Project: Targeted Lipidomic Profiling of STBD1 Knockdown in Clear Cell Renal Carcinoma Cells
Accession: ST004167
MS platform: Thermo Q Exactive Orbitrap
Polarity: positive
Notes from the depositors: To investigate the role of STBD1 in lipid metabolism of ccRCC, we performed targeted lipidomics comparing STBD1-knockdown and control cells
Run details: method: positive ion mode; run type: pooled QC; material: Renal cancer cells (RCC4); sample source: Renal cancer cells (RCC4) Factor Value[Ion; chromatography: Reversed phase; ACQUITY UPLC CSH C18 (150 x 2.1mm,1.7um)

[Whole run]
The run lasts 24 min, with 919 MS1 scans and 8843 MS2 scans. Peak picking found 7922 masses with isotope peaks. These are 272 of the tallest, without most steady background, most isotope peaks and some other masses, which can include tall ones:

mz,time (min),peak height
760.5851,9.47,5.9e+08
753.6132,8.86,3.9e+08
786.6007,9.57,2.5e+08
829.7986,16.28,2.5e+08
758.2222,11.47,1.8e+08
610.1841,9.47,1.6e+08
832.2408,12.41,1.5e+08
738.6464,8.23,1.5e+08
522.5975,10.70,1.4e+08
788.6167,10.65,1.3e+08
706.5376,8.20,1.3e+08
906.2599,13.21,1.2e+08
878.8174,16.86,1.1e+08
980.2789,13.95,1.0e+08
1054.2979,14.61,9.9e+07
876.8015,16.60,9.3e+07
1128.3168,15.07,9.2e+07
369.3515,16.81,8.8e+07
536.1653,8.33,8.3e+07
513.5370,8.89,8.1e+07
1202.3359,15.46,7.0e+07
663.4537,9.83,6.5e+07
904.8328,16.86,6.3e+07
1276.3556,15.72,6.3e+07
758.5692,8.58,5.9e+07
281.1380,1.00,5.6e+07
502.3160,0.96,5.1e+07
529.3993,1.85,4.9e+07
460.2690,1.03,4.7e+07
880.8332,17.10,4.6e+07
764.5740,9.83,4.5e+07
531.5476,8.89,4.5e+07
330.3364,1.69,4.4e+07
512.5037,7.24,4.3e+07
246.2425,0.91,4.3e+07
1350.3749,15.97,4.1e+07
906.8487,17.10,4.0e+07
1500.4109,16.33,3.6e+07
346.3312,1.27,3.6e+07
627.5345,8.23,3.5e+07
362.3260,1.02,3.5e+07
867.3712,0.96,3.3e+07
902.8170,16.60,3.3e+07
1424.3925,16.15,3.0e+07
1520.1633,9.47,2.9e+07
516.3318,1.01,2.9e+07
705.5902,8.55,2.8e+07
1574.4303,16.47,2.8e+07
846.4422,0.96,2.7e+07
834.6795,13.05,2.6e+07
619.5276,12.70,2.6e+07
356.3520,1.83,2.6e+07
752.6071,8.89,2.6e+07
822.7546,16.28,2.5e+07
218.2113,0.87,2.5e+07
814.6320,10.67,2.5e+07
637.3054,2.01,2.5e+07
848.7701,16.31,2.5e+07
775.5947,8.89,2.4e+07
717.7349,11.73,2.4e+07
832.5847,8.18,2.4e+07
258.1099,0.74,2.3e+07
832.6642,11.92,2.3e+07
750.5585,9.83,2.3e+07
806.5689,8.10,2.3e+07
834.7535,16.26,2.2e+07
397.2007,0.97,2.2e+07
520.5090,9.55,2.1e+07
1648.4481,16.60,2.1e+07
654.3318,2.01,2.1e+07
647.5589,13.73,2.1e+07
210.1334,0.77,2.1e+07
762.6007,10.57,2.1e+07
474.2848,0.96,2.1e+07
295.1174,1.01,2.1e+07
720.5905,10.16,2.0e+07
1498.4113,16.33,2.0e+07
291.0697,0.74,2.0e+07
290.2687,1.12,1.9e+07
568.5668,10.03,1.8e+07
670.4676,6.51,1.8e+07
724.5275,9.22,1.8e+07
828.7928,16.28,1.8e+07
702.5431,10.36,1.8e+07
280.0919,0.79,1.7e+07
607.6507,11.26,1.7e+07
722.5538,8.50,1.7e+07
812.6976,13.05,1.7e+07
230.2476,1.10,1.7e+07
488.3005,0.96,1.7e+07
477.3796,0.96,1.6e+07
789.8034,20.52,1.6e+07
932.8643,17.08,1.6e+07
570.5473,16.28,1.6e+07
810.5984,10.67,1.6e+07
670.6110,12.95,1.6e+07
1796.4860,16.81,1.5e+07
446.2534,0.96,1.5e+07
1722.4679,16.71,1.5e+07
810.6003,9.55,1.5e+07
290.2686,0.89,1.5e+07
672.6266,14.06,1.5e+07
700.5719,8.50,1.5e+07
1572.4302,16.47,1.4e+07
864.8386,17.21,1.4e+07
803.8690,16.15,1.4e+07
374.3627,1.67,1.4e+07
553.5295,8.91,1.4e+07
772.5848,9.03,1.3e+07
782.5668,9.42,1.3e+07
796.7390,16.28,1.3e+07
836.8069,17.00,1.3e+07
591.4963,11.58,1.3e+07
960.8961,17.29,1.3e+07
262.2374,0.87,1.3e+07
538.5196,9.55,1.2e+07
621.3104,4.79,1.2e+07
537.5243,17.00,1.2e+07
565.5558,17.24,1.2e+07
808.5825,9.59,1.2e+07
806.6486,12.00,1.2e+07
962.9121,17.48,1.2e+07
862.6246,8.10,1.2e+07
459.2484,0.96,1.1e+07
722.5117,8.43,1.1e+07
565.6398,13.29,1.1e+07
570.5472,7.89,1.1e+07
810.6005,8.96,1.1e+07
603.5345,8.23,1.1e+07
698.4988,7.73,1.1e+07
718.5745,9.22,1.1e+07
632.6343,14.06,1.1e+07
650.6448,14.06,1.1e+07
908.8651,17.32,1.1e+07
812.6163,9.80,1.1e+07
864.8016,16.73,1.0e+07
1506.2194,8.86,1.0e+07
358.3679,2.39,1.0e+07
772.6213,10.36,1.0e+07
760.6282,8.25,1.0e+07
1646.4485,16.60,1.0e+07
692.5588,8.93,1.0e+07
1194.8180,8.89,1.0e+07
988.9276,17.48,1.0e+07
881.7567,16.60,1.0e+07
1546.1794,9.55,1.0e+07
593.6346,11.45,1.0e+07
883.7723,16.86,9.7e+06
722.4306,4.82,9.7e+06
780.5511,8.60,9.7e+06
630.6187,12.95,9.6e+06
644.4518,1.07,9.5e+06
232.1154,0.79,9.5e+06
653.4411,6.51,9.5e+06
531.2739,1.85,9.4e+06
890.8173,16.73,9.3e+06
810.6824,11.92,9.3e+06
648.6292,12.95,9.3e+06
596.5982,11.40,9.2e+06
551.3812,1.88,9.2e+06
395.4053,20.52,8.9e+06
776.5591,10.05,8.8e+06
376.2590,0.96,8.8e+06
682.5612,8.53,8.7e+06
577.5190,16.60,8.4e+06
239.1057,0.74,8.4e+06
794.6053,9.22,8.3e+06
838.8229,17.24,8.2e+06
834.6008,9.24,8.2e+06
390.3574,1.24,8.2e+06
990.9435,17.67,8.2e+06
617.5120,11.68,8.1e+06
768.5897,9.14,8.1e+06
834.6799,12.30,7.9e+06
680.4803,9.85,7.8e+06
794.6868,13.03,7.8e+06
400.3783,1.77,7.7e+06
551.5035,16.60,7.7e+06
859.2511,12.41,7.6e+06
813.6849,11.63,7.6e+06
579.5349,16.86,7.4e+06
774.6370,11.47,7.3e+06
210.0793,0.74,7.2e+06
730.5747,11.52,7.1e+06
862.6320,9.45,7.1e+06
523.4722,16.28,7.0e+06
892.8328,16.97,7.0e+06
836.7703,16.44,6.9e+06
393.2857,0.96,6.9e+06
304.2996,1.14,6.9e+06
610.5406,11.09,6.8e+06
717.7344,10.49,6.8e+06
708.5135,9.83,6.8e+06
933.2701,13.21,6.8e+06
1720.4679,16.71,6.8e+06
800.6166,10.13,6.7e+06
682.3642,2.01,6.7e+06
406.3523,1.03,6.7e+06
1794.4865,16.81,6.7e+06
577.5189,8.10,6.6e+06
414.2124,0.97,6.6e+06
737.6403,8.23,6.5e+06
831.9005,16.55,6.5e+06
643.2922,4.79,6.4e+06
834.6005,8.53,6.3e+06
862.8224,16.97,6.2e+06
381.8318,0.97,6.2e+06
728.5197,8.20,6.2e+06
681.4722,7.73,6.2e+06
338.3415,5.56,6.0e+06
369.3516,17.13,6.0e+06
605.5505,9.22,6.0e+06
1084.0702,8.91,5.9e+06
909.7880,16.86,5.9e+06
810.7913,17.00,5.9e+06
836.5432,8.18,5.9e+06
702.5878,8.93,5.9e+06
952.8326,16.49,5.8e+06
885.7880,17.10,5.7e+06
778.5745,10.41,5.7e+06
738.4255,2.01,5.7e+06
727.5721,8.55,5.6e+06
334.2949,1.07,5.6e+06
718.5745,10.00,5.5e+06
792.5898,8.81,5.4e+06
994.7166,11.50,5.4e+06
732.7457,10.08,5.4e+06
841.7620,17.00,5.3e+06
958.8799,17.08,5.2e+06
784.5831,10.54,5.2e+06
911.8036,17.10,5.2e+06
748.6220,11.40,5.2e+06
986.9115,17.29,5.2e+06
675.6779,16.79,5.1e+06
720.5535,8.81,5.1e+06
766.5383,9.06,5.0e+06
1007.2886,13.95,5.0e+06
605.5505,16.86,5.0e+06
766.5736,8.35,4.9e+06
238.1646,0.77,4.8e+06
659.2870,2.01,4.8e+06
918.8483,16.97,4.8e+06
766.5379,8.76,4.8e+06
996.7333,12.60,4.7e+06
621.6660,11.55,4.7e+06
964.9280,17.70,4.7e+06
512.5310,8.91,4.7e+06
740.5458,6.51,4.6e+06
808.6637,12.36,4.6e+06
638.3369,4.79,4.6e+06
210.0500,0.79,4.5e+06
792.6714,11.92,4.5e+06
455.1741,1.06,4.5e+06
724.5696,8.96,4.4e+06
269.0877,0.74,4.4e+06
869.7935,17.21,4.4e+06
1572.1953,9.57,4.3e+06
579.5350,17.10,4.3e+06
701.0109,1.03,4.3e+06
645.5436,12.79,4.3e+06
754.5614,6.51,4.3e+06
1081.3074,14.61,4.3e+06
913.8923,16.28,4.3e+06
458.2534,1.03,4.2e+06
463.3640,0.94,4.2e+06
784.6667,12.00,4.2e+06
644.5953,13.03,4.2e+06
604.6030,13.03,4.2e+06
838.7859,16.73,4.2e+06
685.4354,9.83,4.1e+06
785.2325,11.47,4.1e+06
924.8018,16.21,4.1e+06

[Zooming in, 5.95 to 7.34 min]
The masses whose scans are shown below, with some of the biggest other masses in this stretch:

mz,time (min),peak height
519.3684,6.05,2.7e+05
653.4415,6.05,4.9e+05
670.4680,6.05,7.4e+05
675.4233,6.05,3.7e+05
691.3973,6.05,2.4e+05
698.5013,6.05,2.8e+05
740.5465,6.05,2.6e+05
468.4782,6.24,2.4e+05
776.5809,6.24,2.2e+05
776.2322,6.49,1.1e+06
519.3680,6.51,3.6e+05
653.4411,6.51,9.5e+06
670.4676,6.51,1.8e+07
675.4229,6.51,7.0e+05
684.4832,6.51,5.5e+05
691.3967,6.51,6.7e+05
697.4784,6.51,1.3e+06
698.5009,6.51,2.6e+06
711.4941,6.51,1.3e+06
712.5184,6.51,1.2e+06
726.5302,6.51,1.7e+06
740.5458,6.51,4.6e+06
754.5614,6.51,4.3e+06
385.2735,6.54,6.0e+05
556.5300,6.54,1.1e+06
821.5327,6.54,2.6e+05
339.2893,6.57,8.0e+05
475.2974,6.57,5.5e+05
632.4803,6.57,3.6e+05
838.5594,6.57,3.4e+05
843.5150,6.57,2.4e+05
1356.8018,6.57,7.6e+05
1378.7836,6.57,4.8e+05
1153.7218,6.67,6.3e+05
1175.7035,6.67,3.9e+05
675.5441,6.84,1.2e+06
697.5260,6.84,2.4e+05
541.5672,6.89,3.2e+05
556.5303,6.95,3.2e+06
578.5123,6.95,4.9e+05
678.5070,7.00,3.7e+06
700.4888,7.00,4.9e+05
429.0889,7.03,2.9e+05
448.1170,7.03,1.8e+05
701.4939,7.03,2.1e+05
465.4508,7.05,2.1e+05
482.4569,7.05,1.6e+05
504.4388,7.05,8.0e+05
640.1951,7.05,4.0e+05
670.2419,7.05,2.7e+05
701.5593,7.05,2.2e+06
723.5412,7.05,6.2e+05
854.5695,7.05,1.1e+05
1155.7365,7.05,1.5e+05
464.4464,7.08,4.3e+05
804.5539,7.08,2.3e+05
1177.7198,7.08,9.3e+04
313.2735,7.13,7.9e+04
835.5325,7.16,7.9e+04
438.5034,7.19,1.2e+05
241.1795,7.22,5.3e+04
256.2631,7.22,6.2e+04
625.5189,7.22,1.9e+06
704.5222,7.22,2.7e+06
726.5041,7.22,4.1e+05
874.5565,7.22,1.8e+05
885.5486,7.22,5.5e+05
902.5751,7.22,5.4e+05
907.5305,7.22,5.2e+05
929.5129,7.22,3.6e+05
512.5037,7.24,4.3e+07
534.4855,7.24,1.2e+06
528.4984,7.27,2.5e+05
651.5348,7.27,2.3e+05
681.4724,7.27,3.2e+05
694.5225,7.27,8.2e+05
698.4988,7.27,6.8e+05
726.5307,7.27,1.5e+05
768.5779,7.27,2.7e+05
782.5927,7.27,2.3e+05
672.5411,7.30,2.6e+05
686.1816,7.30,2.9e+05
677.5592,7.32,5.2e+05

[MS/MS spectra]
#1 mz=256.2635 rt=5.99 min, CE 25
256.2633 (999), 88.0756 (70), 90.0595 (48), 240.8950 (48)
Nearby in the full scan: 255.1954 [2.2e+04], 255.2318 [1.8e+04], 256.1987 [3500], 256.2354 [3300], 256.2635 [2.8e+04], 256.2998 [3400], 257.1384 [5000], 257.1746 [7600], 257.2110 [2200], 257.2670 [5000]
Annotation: Composition C16H34NO+; not identified further.

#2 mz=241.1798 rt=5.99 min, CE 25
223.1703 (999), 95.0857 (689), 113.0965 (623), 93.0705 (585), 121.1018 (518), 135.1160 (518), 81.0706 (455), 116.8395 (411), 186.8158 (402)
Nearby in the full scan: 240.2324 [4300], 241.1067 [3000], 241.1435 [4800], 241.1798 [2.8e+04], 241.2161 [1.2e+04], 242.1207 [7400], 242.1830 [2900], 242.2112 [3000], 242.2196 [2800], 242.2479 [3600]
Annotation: Composition C14H25O3+; not identified further.
Fragment ions: m/z 223.1703 C14H23O2+ (loss of H2O); m/z 121.1018 C9H13+; m/z 113.0965 C7H13O+; m/z 95.0857 C7H11+; m/z 93.0705 C7H9+; m/z 81.0706 C6H9+

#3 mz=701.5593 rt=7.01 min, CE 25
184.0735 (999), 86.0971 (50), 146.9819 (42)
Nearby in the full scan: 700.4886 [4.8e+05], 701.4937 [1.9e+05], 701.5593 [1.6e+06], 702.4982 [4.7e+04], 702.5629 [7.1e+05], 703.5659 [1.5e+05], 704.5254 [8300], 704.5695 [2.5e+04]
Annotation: C39H78N2O6P+; most likely C39H77N2O6P as [M+H]+. No structure assigned.
Fragment ions: m/z 184.0735 C5H15NO4P+; m/z 86.0971 C5H12N+

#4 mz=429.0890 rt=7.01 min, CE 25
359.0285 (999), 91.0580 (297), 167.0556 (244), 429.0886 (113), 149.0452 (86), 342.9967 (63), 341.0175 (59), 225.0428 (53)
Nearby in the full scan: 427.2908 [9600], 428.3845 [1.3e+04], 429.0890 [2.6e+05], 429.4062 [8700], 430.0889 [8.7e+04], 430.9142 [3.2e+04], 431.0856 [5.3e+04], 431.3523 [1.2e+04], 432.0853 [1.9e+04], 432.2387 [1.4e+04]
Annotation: Reads as siloxane background ion.

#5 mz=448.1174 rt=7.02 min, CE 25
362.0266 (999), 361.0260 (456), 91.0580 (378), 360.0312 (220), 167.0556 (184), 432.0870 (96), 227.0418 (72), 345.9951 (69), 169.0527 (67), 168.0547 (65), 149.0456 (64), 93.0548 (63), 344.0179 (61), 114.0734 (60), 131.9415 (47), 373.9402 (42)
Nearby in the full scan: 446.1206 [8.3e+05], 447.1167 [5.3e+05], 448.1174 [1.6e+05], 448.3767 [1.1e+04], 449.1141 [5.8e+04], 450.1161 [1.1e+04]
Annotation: Reads as metal adduct ion.

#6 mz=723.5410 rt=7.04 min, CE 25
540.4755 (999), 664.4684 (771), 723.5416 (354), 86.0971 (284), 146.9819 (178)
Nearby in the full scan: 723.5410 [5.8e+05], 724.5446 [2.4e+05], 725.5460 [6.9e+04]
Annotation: Comes out with scan 3, and the two masses fit one molecule, C39H77N2O6P, as [M+H]+ there and [M+Na]+ here. That would make the ion C39H77N2NaO6P+.
Fragment ions: m/z 723.5416 C39H77N2NaO6P+ (precursor); m/z 664.4684 C36H68NNaO6P+ (loss of C3H9N); m/z 146.9819 C2H5NaO4P+; m/z 86.0971 C5H12N+

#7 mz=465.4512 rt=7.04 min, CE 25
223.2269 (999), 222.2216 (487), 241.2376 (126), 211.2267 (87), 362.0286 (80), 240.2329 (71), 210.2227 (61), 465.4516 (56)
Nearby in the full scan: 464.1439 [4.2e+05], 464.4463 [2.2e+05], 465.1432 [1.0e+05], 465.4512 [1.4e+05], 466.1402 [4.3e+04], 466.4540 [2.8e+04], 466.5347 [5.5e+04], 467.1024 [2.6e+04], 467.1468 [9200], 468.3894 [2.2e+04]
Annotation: Best ion formula, uncertain: C30H58NO2+. What was isolated is the M+1 isotope of that ion.

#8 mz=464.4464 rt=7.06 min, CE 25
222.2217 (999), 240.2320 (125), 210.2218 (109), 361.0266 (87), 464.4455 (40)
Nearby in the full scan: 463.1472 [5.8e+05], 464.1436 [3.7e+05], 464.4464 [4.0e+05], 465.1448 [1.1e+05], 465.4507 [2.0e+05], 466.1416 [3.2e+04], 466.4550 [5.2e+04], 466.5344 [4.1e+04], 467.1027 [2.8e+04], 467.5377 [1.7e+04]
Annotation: Tentatively the lipid Cer 30:1;O2 (C30H59NO3, [M+H-H2O]+).
Fragment ions: m/z 464.4455 C30H58NO2+ (precursor); m/z 222.2217 C15H28N+; m/z 210.2218 C14H28N+

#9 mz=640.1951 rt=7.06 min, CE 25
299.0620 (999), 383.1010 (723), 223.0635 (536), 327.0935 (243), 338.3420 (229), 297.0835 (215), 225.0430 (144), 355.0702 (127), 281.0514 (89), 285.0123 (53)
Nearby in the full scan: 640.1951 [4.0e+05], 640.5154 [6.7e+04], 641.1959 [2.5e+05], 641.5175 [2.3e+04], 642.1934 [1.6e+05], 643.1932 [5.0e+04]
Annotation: Reads as siloxane background ion.

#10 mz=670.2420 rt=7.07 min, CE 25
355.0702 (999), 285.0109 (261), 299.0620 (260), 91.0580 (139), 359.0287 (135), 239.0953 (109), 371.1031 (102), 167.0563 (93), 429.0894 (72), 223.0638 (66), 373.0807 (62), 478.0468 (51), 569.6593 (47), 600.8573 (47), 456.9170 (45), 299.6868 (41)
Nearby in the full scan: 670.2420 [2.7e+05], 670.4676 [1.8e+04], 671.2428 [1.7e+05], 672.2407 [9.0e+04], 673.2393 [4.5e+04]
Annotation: Reads as siloxane background ion.

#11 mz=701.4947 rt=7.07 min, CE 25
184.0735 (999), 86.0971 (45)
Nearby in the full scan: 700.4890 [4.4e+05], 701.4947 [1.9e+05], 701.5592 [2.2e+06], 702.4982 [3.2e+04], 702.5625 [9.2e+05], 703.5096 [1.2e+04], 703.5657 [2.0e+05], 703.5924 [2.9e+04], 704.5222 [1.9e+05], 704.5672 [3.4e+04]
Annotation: Composition C36H72NNaO8P+; not identified further. What was isolated is the M+1 isotope of that ion. The spectrum may be mixed.

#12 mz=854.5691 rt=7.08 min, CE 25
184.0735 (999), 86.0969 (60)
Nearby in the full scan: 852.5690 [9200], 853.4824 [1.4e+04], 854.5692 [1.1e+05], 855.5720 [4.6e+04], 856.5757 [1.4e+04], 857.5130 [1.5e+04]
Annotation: Lipid: PC 42:10 (C50H80NO8P, [M+H]+).
Fragment ions: m/z 184.0735 C5H15NO4P+; m/z 86.0969 C5H12N+

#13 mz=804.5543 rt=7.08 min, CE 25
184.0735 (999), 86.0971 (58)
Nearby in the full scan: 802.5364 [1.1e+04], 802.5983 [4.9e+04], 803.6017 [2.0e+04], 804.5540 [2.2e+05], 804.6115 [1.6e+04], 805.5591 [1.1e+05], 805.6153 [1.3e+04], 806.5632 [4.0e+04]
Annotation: C46H79NO8P+; most likely C46H78NO8P as [M+H]+. No structure assigned.
Fragment ions: m/z 184.0735 C5H15NO4P+; m/z 86.0971 C5H12N+

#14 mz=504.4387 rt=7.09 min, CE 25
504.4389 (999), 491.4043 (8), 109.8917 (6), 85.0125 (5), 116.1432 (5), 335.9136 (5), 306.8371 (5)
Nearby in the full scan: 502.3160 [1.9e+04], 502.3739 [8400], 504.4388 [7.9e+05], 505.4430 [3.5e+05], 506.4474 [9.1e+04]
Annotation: Composition C30H59NNaO3+; not identified further. Another ion of the same compound would help confirm this.

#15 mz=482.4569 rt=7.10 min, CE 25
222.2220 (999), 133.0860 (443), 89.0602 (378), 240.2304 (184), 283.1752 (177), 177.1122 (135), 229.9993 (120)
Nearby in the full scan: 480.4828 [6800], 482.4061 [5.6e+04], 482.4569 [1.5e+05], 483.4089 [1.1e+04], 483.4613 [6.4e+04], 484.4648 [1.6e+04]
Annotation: Probably Cer 30:1;O2, C30H59NO3, as [M+H]+.
Fragment ions: m/z 222.2220 C15H28N+

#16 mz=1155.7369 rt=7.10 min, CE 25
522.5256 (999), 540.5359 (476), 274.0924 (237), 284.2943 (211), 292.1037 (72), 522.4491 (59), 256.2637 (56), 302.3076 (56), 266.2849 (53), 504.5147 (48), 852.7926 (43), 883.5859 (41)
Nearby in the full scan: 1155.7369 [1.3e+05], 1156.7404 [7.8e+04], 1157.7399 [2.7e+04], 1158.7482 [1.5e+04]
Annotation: Composition C57H107N2O21+; not identified further. Some main peaks are unassigned, so the spectrum may be mixed.

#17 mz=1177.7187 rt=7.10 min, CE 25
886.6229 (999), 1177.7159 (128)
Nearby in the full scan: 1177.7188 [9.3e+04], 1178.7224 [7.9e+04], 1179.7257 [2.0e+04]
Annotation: Composition C57H106N2NaO21+; not identified further. Another ion of the same compound would help confirm this.

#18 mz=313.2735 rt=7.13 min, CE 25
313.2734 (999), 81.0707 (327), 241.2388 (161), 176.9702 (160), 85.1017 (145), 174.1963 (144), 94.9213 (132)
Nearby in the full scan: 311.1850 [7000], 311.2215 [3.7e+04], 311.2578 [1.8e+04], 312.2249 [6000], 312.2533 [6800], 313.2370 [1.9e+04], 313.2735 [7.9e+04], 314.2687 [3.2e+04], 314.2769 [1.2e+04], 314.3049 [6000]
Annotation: Best ion formula, uncertain: C19H37O3+. May be an in-source fragment.

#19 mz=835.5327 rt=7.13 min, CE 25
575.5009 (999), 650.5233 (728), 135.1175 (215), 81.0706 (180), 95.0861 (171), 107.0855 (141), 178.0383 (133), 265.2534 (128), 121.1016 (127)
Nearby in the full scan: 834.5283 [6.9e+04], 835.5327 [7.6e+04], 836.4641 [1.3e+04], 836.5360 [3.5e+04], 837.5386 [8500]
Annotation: Composition C43H80O13P+; not identified further. A better scan would help confirm this.

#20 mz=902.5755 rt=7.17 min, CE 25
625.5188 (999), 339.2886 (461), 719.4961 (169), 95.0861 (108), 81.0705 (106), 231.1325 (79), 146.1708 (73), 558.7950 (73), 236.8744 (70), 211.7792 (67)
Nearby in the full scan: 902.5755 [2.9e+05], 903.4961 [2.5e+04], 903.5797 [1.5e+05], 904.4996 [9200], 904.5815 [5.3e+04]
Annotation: Level 3: PI 38:5 | C47H81O13P | [M+NH4]+.
Fragment ions: m/z 625.5188 C34H74O7P+; m/z 95.0861 C7H11+; m/z 81.0705 C6H9+

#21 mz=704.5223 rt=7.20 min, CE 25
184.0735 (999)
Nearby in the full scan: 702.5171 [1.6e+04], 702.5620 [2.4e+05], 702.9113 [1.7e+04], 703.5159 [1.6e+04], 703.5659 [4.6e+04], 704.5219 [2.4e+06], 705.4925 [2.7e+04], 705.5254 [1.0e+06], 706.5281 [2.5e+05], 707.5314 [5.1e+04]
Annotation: [M+H]+ of PC 30:1, C38H74NO8P.
Fragment ions: m/z 184.0735 C5H15NO4P+

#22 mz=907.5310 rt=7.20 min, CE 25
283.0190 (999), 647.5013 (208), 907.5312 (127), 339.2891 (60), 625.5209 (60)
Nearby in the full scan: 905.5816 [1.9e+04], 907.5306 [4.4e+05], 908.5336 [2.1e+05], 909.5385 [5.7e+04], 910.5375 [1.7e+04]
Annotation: Appears at about the same time as scan 20, and the two masses fit one molecule, C47H81O13P, as [M+NH4]+ there and [M+Na]+ here. So this ion is probably C47H81NaO13P+.

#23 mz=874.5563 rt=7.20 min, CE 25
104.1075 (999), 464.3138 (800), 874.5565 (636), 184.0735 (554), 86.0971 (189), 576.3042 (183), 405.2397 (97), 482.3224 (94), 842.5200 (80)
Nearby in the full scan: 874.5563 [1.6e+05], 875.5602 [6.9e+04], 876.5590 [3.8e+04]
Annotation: Small ions: 104.1075 C5H14NO+, 86.0971 C5H12N+. Possible markers: 104.1075 (choline). No confident formula. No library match.

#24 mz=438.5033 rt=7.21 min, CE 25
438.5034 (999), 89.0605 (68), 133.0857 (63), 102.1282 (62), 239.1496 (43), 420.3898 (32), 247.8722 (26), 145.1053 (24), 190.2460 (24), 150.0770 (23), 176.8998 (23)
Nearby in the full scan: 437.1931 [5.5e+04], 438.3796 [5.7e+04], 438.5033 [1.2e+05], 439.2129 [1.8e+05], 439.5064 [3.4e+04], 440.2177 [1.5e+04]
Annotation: Best ion formula, uncertain: C30H64N+.

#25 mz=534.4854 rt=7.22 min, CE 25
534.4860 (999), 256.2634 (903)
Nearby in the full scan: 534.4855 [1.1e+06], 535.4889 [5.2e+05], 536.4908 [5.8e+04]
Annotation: Composition C32H65NNaO3+; not identified further. Another ion of the same compound would help confirm this.

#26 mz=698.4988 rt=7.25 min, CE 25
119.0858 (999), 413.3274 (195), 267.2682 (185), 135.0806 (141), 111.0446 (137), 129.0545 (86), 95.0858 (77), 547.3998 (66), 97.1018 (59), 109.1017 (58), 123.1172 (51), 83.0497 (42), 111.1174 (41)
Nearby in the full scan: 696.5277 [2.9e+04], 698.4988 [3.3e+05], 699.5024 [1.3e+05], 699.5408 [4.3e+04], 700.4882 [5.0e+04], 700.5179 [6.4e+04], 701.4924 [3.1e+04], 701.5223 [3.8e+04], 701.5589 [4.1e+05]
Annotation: [M+NH4]+ of C42H64O7; a weak lead is CCCCCCCCCCCCCCCCCC(=O)OCC(O)C1OC(c2ccc(C)c(C)c2)OC2COC(c3ccc(C)c(C)c3)OC21 or something close to it.
Fragment ions: m/z 413.3274 C24H45O5+; m/z 135.0806 C9H11O+; m/z 129.0545 C6H9O3+; m/z 123.1172 C9H15+; m/z 119.0858 C9H11+; m/z 111.1174 C8H15+; m/z 111.0446 C6H7O2+; m/z 109.1017 C8H13+; m/z 97.1018 C7H13+; m/z 95.0858 C7H11+; m/z 83.0497 C5H7O+

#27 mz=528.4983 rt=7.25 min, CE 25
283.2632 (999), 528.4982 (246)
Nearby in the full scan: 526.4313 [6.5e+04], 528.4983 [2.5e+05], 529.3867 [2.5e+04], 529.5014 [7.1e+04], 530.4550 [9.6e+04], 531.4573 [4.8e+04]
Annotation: Best ion formula, uncertain: C32H66NO4+. A better scan would help confirm this.

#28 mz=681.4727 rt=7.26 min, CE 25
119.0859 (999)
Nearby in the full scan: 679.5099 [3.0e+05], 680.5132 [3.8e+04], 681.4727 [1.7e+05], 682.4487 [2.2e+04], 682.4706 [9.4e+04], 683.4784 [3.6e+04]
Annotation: Appears at about the same time as scan 26, and the two masses fit one molecule, C42H64O7, as [M+NH4]+ there and [M+H]+ here. So this ion is probably C42H65O7+.
Fragment ions: m/z 119.0859 C9H11+

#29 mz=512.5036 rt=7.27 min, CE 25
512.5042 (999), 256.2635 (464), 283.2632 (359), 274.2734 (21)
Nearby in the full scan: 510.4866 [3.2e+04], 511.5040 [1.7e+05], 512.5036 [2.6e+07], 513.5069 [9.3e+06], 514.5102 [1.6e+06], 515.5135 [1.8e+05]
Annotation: Composition C32H66NO3+; not identified further.

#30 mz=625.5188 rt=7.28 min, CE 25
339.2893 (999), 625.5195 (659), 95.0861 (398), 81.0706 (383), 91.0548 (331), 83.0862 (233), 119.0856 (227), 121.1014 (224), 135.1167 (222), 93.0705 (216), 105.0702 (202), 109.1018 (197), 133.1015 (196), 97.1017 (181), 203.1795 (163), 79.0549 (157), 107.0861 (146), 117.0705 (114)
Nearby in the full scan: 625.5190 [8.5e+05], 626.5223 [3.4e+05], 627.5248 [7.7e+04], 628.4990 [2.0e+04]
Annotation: Composition C41H69O4+; not identified further. Likely class: Glycerolipids.
Fragment ions: m/z 625.5195 C41H69O4+ (precursor); m/z 203.1795 C15H23+; m/z 135.1167 C10H15+; m/z 133.1015 C10H13+; m/z 121.1014 C9H13+; m/z 119.0856 C9H11+; m/z 117.0705 C9H9+; m/z 109.1018 C8H13+; m/z 107.0861 C8H11+; m/z 105.0702 C8H9+; m/z 97.1017 C7H13+; m/z 95.0861 C7H11+; m/z 93.0705 C7H9+; m/z 91.0548 C7H7+; m/z 83.0862 C6H11+; m/z 81.0706 C6H9+; m/z 79.0549 C6H7+

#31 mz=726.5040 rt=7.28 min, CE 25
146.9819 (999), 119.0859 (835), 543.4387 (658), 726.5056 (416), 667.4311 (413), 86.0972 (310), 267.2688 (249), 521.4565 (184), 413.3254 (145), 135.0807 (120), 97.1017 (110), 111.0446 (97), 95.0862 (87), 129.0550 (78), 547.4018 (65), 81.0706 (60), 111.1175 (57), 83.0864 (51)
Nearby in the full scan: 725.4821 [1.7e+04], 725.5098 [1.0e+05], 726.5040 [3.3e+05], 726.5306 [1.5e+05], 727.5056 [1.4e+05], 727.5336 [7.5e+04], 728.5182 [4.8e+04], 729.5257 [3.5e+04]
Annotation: Elutes with scan 21, and together they fit one molecule, C38H74NO8P, as [M+H]+ there and [M+Na]+ here. So this ion is probably C38H74NNaO8P+.
Fragment ions: m/z 726.5056 C38H74NNaO8P+ (precursor); m/z 521.4565 C31H62NaO4+; m/z 413.3254 C22H46NaO5+; m/z 267.2688 C18H35O+; m/z 146.9819 C2H5NaO4P+; m/z 135.0807 C9H11O+; m/z 129.0550 C6H9O3+; m/z 119.0859 C9H11+; m/z 111.1175 C8H15+; m/z 111.0446 C6H7O2+; m/z 97.1017 C7H13+; m/z 95.0862 C7H11+; m/z 86.0972 C5H12N+; m/z 83.0864 C6H11+; m/z 81.0706 C6H9+

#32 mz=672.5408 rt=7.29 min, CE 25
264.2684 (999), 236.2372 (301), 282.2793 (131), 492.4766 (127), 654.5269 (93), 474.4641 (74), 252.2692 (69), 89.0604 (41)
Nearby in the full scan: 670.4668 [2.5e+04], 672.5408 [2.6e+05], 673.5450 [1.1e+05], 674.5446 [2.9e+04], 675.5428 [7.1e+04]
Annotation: hexosylceramide; HexCer 32:1;O2; C38H73NO8; [M+H]+.
Fragment ions: m/z 252.2692 C17H34N+

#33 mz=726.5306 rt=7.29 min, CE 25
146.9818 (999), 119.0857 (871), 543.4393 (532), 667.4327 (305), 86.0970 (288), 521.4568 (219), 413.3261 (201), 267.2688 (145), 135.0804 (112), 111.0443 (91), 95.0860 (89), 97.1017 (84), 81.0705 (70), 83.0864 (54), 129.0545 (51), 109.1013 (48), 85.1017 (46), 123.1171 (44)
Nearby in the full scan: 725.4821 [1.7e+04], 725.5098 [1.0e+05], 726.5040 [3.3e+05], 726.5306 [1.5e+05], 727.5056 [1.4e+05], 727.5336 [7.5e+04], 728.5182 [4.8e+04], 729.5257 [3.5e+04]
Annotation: Small ions: 119.0857 C9H11+, 111.0443 C6H7O2+, 97.1017 C7H13+, 95.0860 C7H11+, 86.0970 C5H12N+, 83.0864 C6H11+, 81.0705 C6H9+. Possible markers: 86.0970 (leucine or isoleucine immonium). No confident formula. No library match. The spectrum may be mixed.

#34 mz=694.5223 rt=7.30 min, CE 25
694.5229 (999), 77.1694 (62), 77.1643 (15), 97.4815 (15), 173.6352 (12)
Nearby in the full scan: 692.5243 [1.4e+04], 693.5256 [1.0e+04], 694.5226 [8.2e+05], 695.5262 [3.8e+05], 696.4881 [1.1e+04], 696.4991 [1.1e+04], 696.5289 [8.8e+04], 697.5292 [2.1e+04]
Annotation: Comes out with scan 32, and the two masses fit one molecule, C38H73NO8, as [M+H]+ there and [M+Na]+ here. So this ion is probably C38H73NNaO8+.

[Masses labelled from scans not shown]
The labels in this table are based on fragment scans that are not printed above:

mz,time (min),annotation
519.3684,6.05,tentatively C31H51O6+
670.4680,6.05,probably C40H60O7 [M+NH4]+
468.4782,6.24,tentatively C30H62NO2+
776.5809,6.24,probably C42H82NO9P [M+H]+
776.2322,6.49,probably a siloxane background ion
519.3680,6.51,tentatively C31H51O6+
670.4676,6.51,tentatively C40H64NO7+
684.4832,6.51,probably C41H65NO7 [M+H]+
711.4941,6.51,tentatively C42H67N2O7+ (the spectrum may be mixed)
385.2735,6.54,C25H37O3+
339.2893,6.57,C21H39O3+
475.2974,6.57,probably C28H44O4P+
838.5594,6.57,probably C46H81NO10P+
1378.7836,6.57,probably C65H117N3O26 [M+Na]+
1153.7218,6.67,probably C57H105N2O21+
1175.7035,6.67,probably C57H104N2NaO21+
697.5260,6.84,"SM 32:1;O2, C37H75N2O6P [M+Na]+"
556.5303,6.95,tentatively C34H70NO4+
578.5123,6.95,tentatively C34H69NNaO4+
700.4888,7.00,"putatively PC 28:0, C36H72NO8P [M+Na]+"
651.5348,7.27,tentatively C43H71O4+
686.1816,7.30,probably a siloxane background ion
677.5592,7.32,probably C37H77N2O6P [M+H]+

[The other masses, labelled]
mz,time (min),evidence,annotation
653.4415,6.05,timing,probably [M+H]+ of the molecule that gives 670.4680 (C40H60O7)
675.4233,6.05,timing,probably [M+Na]+ of the molecule that gives 670.4680 (C40H60O7)
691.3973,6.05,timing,probably [M+K]+ of the molecule that gives 670.4680 (C40H60O7)
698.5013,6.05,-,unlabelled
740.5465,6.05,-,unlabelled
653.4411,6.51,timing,probably [M+H]+ of the molecule that gives 670.4676 (tentatively C40H60O7)
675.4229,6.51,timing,probably [M+Na]+ of the molecule that gives 670.4676 (tentatively C40H60O7)
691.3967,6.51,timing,probably [M+K]+ of the molecule that gives 670.4676 (tentatively C40H60O7)
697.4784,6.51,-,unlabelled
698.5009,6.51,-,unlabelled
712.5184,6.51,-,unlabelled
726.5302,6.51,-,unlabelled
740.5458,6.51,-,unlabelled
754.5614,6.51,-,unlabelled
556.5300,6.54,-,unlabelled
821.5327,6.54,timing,probably [M+H]+ of the molecule that gives 838.5594 (C46H77O10P)
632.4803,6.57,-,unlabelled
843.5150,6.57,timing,probably [M+Na]+ of the molecule that gives 838.5594 (C46H77O10P)
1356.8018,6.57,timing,probably [M+H]+ of the molecule that gives 1378.7836 (C65H117N3O26)
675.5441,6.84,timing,probably [M+H]+ of the molecule that gives 697.5260 (SM 32:1;O2)
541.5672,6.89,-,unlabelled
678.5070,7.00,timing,probably [M+H]+ of the molecule that gives 700.4888 (putatively PC 28:0)
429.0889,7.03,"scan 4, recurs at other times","probably a siloxane background ion (perhaps background, or a peak's tail)"
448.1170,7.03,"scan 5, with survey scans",probably an isotope peak of 445.1202
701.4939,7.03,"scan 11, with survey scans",probably an isotope peak of 700.4888
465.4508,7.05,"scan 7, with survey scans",probably an isotope peak of 464.4464
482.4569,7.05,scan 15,"likely Cer 30:1;O2, C30H59NO3 [M+H]+"
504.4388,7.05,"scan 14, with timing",probably [M+Na]+ of the molecule that gives 482.4569 (likely Cer 30:1;O2)
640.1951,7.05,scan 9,probably a siloxane background ion
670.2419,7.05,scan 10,probably a siloxane background ion
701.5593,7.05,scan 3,probably C39H77N2O6P [M+H]+
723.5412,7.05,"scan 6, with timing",probably [M+Na]+ of the molecule that gives 701.5593 (C39H77N2O6P)
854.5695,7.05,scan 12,"PC 42:10, C50H80NO8P [M+H]+"
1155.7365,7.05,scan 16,probably C57H107N2O21+ (the spectrum may be mixed)
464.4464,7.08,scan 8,"tentatively Cer 30:1;O2, C30H59NO3 [M+H-H2O]+"
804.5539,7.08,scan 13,probably C46H78NO8P [M+H]+
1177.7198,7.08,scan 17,probably C57H106N2NaO21+
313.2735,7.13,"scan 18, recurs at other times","tentatively C19H37O3+ (perhaps background, or a peak's tail)"
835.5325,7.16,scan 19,probably C43H80O13P+
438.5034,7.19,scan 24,tentatively C30H64N+
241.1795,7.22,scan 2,C14H25O3+
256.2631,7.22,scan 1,probably C16H34NO+
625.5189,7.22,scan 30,C41H69O4+
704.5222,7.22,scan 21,"PC 30:1, C38H74NO8P [M+H]+"
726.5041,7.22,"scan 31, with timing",probably [M+Na]+ of the molecule that gives 704.5222 (PC 30:1)
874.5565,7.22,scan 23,unlabelled
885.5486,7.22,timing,probably [M+H]+ of the molecule that gives 902.5751 (PI 38:5)
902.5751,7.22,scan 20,"PI 38:5, C47H81O13P [M+NH4]+"
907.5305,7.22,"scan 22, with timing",probably [M+Na]+ of the molecule that gives 902.5751 (PI 38:5)
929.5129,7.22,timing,probably [M+2Na-H]+ of the molecule that gives 902.5751 (PI 38:5)
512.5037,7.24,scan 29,probably C32H66NO3+
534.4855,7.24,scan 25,probably C32H65NNaO3+
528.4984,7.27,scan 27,tentatively C32H66NO4+
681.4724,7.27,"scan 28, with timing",probably [M+H]+ of the molecule that gives 698.4988 (C42H64O7)
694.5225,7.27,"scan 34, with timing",probably [M+Na]+ of the molecule that gives 672.5411 (HexCer 32:1;O2)
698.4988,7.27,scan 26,"tentatively CCCCCCCCCCCCCCCCCC(=O)OCC(O)C1OC(c2ccc(C)c(C)c2)OC2COC(c3ccc(C)c(C)c3)OC21 or an isomer, C42H64O7 [M+NH4]+"
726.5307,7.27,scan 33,unlabelled
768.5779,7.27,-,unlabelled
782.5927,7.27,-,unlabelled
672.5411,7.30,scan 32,"HexCer 32:1;O2, C38H73NO8 [M+H]+"

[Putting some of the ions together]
- At 6.05 min, 4 masses probably come from one molecule, C40H60O7: 670.4680 [M+NH4]+, 653.4415 [M+H]+, 675.4233 [M+Na]+ and 691.3973 [M+K]+.
- At 6.51 min, 4 masses probably come from one molecule, C40H60O7: 670.4676 [M+NH4]+, 653.4411 [M+H]+, 675.4229 [M+Na]+ and 691.3967 [M+K]+.
- At 6.57 min, 2 masses probably come from one molecule, C65H117N3O26: 1378.7836 [M+Na]+ and 1356.8018 [M+H]+.
- At 6.57 min, 3 masses probably come from one molecule, C46H77O10P: 838.5594 [M+NH4]+, 821.5327 [M+H]+ and 843.5150 [M+Na]+.
- At 6.84 min, 2 masses probably come from one molecule, SM 32:1;O2 (C37H75N2O6P): 697.5260 [M+Na]+ and 675.5441 [M+H]+.
- At 7.00 min, 2 masses probably come from one molecule, putatively PC 28:0 (C36H72NO8P): 700.4888 [M+Na]+ and 678.5070 [M+H]+.
- At 7.05 min, 2 masses probably come from one molecule, likely Cer 30:1;O2 (C30H59NO3): 482.4569 [M+H]+ and 504.4388 [M+Na]+.
- At 7.05 min, 2 masses probably come from one molecule, C39H77N2O6P: 701.5593 [M+H]+ and 723.5412 [M+Na]+.
- At 7.22 min, 2 masses probably come from one molecule, PC 30:1 (C38H74NO8P): 704.5222 [M+H]+ and 726.5041 [M+Na]+.
- At 7.22 min, 4 masses probably come from one molecule, PI 38:5 (C47H81O13P): 902.5751 [M+NH4]+, 885.5486 [M+H]+, 907.5305 [M+Na]+ and 929.5129 [M+2Na-H]+.
- At 7.27 min, 2 masses probably come from one molecule, tentatively CCCCCCCCCCCCCCCCCC(=O)OCC(O)C1OC(c2ccc(C)c(C)c2)OC2COC(c3ccc(C)c(C)c3)OC21 or an isomer (C42H64O7): 698.4988 [M+NH4]+ and 681.4724 [M+H]+.
- At 7.30 min, 2 masses probably come from one molecule, HexCer 32:1;O2 (C38H73NO8): 672.5411 [M+H]+ and 694.5225 [M+Na]+.